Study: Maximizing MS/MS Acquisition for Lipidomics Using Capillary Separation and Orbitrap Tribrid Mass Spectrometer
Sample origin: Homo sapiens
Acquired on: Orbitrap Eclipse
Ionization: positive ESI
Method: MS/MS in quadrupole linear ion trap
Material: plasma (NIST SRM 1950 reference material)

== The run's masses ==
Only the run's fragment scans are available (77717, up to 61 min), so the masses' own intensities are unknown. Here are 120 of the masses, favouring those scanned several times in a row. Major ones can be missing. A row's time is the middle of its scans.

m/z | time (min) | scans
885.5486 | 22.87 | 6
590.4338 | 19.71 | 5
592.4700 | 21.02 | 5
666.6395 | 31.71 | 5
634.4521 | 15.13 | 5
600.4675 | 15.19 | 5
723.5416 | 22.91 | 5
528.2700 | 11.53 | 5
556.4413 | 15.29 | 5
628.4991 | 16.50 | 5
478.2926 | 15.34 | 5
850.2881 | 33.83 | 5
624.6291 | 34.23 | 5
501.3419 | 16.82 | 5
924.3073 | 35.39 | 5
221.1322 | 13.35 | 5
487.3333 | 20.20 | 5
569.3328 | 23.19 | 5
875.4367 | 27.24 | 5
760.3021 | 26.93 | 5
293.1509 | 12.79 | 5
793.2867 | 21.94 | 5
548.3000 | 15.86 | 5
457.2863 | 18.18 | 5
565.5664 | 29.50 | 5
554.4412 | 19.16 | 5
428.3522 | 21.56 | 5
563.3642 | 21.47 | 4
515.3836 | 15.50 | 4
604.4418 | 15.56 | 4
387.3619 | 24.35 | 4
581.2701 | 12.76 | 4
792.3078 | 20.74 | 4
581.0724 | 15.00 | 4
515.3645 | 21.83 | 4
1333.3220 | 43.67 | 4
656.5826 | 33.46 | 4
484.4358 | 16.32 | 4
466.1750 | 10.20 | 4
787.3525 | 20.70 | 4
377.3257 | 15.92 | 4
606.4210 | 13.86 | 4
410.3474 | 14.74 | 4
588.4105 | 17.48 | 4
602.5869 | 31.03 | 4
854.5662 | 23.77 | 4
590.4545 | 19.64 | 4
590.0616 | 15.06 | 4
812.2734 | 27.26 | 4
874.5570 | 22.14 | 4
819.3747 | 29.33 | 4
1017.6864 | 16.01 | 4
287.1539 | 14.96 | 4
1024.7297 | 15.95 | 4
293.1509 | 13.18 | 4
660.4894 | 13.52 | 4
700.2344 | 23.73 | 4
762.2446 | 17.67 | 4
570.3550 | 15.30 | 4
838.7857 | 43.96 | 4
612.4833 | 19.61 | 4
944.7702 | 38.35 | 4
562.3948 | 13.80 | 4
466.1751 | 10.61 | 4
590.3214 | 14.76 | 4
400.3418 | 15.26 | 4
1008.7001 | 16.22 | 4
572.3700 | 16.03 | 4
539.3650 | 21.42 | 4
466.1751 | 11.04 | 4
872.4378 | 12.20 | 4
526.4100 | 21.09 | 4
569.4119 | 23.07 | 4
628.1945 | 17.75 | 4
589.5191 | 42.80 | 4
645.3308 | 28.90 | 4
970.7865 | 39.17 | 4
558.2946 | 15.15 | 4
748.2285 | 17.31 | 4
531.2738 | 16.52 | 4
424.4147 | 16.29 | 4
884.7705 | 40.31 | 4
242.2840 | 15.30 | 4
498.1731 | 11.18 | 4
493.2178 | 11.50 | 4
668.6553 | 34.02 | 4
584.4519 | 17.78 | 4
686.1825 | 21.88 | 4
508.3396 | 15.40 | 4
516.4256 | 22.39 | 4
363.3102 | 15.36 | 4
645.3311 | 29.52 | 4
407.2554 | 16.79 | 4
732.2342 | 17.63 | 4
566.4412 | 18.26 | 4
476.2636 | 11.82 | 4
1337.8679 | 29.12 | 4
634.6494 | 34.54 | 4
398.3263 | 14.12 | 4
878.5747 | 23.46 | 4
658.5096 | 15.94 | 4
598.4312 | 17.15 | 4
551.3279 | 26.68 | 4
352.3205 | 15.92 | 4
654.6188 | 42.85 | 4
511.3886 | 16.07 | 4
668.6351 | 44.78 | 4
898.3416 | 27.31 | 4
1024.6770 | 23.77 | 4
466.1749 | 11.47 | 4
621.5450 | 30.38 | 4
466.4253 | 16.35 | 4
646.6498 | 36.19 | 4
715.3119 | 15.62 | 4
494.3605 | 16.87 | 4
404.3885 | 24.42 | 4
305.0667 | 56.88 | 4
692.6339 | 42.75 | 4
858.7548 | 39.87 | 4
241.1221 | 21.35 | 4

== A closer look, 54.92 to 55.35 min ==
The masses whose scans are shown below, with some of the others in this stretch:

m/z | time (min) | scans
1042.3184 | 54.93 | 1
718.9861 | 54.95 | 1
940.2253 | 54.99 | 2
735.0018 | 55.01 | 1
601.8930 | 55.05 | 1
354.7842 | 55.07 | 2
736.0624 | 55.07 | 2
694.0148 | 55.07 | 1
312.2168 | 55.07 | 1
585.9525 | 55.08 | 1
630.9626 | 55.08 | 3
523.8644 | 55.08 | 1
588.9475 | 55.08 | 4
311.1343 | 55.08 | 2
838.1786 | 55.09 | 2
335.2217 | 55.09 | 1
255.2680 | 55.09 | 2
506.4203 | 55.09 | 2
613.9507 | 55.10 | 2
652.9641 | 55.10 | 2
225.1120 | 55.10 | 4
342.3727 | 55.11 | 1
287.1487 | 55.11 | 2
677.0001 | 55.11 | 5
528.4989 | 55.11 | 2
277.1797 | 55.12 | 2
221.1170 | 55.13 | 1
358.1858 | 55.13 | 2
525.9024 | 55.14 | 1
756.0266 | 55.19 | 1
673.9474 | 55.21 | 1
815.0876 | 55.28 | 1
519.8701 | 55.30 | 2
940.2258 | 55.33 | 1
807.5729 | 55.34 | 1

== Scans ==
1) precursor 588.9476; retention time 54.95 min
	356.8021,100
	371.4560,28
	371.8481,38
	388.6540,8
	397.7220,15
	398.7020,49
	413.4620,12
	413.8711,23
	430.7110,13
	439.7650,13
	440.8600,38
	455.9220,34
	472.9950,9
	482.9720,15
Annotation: Reads as inorganic or metal-containing ion.

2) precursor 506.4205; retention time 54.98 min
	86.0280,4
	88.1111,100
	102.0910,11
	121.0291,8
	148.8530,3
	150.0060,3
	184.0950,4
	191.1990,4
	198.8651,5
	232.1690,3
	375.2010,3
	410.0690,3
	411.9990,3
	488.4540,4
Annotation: Tentative composition C31H56NO4+.
Annotated peaks: 88.1111 C5H14N+; 102.0910 C5H12NO+; 121.0291 C7H5O2+

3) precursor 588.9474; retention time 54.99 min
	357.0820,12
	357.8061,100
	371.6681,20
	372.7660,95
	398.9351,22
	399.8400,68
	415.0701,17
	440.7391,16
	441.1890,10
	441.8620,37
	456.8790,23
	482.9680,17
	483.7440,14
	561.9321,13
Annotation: Reads as inorganic or metal-containing ion.

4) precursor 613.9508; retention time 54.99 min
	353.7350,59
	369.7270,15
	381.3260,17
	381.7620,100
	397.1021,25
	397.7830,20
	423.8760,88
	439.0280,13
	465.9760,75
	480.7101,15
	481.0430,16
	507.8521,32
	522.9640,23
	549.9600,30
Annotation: Reads as inorganic or metal-containing ion.

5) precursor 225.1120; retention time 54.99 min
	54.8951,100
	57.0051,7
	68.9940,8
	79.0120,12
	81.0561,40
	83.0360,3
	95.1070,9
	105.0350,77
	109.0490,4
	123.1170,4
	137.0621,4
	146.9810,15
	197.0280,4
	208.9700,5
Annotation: Ion formula C12H17O4+; adduct and structure open. This scan alone may not settle the call.

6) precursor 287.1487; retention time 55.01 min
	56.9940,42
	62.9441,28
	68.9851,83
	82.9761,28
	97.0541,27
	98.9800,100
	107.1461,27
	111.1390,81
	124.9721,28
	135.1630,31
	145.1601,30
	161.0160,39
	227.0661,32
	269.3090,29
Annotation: No formula scored well. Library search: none.

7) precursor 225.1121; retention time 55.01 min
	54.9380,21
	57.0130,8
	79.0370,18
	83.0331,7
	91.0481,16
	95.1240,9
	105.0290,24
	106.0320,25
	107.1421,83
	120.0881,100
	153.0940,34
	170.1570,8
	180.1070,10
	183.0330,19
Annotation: Ion formula C12H17O4+; adduct and structure open. This scan alone may not settle the call. Some main peaks are unassigned, so the spectrum may be mixed.

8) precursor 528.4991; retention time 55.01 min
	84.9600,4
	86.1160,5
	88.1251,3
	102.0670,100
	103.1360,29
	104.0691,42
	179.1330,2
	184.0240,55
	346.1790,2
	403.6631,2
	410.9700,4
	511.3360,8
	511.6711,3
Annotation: Tentative composition C32H66NO4+. Some main peaks are unassigned, so the spectrum may be mixed.

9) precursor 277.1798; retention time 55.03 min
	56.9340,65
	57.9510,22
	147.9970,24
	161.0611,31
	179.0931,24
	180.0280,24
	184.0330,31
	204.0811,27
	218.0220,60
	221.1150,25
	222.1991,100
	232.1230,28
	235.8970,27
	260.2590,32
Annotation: Tentative composition C17H25O3+. Another ion of the same compound would help confirm this. Some main peaks are unassigned, so the spectrum may be mixed.

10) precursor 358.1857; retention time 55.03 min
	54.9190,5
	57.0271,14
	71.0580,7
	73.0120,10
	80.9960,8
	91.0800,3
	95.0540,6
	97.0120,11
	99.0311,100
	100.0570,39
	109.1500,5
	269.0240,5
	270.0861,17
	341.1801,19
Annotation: Tentative composition C17H28NO7+. This scan alone may not settle the call.
Annotated peaks: 80.9960 C4HO2+

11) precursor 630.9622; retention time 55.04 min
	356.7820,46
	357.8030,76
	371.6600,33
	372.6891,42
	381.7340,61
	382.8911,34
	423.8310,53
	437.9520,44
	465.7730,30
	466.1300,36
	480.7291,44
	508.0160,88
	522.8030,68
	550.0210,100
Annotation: Reads as inorganic or metal-containing ion.

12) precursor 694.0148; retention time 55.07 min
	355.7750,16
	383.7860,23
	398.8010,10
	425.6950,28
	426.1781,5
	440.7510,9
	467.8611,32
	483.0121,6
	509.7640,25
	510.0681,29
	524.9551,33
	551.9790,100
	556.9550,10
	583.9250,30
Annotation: Reads as inorganic or metal-containing ion.

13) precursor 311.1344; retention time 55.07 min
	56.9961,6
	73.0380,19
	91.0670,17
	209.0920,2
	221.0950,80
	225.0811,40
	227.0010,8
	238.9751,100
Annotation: Reads as siloxane background ion. This scan alone may not settle the call.

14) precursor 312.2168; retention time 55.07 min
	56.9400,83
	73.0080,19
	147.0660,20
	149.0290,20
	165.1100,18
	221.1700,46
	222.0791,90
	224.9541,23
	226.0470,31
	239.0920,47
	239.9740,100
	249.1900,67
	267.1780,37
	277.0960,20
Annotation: Tentative composition C17H30NO4+. Some main peaks are unassigned, so the spectrum may be mixed.

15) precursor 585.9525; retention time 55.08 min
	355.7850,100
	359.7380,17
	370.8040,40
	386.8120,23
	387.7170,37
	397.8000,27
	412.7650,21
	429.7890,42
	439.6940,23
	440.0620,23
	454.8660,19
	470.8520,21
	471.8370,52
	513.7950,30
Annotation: Reads as inorganic or metal-containing ion.

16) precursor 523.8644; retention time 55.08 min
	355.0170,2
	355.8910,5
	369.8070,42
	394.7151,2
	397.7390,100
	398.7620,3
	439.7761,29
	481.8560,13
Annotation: Reads as inorganic or metal-containing ion.

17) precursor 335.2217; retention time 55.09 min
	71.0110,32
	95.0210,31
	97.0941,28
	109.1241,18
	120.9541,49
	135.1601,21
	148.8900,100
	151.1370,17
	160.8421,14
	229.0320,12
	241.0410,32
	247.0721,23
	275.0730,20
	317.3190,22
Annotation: Tentative composition C20H31O4+.

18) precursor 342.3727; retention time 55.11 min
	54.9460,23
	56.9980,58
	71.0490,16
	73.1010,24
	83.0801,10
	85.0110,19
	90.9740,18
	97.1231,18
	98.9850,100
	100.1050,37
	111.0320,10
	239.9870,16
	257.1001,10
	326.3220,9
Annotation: No formula scored well. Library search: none.

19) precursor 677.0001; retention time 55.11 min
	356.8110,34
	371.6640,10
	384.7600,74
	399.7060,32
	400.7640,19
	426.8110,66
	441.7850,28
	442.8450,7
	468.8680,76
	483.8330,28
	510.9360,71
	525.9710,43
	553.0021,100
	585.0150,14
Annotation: Reads as inorganic or metal-containing ion.

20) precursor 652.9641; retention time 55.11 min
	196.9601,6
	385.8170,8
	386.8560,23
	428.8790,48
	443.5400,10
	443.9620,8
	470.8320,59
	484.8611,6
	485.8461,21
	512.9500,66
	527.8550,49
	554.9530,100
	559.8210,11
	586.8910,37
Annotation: Reads as inorganic or metal-containing ion.

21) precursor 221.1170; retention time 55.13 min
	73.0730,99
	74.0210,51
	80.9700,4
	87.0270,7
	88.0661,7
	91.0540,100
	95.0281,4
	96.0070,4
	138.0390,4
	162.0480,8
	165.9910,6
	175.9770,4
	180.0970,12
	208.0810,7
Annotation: Ion C13H17O3+, likely [M+H]+ of C13H16O3; structure open. Some main peaks are unassigned, so the spectrum may be mixed.

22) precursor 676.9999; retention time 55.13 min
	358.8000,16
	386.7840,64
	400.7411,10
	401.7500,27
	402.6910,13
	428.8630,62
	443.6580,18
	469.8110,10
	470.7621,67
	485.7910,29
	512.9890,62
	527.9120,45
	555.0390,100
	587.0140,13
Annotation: Reads as inorganic or metal-containing ion.

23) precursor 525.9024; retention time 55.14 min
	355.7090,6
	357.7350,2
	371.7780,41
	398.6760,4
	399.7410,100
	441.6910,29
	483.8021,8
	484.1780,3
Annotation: Reads as inorganic or metal-containing ion.

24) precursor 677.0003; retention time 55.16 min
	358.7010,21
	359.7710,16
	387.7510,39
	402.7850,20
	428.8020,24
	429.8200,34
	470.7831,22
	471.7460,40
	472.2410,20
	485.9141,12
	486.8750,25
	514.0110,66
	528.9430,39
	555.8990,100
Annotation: Reads as inorganic or metal-containing ion.

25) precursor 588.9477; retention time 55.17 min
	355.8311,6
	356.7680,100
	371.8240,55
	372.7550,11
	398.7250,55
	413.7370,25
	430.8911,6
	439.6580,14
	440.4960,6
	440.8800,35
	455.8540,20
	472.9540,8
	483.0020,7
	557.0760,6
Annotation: Reads as inorganic or metal-containing ion.

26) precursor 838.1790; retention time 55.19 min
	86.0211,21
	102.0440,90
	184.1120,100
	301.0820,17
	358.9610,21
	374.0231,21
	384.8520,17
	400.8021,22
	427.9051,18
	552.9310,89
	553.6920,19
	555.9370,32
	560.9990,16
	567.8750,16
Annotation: No formula scored well. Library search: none.

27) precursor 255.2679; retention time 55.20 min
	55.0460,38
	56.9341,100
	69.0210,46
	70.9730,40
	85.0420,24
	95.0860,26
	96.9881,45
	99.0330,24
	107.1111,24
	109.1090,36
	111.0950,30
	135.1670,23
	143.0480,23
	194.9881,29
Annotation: No formula scored well. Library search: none.

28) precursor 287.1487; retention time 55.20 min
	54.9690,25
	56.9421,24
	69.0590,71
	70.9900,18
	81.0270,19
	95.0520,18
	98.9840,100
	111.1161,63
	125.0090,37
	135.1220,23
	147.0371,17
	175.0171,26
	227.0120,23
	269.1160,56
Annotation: Precursor loses C6H8O6 to 111.1161. No formula scored well. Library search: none.

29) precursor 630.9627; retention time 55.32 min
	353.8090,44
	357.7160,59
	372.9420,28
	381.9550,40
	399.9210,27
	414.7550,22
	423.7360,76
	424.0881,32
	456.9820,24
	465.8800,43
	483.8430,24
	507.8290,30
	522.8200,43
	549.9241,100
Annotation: Reads as inorganic or metal-containing ion.

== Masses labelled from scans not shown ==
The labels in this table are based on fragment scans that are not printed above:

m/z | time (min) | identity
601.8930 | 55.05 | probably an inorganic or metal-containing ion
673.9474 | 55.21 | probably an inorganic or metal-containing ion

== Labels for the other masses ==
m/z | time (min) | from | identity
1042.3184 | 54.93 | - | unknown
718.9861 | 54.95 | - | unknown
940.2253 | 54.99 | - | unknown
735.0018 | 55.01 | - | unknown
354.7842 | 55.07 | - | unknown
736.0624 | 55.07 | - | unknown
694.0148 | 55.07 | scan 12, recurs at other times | probably an inorganic or metal-containing ion (perhaps background, or a peak's tail)
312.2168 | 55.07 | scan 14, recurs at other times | tentatively C17H30NO4+ (the spectrum may be mixed) (perhaps background, or a peak's tail)
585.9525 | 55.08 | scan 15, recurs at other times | probably an inorganic or metal-containing ion (perhaps background, or a peak's tail)
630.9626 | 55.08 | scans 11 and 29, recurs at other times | probably an inorganic or metal-containing ion (perhaps background, or a peak's tail)
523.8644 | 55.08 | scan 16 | probably an inorganic or metal-containing ion
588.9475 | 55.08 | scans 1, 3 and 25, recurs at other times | probably an inorganic or metal-containing ion (perhaps background, or a peak's tail)
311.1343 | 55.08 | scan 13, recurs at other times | probably a siloxane background ion (perhaps background, or a peak's tail)
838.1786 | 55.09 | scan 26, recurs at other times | unknown (perhaps background, or a peak's tail)
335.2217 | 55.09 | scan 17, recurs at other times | tentatively C20H31O4+ (perhaps background, or a peak's tail)
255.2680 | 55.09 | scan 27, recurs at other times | unknown (perhaps background, or a peak's tail)
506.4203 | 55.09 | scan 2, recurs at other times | tentatively C31H56NO4+ (perhaps background, or a peak's tail)
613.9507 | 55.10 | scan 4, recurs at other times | probably an inorganic or metal-containing ion (perhaps background, or a peak's tail)
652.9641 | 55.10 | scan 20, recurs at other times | probably an inorganic or metal-containing ion (perhaps background, or a peak's tail)
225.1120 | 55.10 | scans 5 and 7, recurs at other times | probably C12H17O4+ (perhaps background, or a peak's tail)
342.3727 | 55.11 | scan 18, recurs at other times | unknown (perhaps background, or a peak's tail)
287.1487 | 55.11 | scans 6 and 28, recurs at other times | unknown (perhaps background, or a peak's tail)
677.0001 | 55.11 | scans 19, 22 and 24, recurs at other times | probably an inorganic or metal-containing ion (perhaps background, or a peak's tail)
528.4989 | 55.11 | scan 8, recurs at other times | tentatively C32H66NO4+ (the spectrum may be mixed) (perhaps background, or a peak's tail)
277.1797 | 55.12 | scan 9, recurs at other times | tentatively C17H25O3+ (the spectrum may be mixed) (perhaps background, or a peak's tail)
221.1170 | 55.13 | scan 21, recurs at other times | probably C13H16O3 [M+H]+ (the spectrum may be mixed) (perhaps background, or a peak's tail)
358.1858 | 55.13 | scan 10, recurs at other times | tentatively C17H28NO7+ (perhaps background, or a peak's tail)
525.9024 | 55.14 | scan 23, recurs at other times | probably an inorganic or metal-containing ion (perhaps background, or a peak's tail)
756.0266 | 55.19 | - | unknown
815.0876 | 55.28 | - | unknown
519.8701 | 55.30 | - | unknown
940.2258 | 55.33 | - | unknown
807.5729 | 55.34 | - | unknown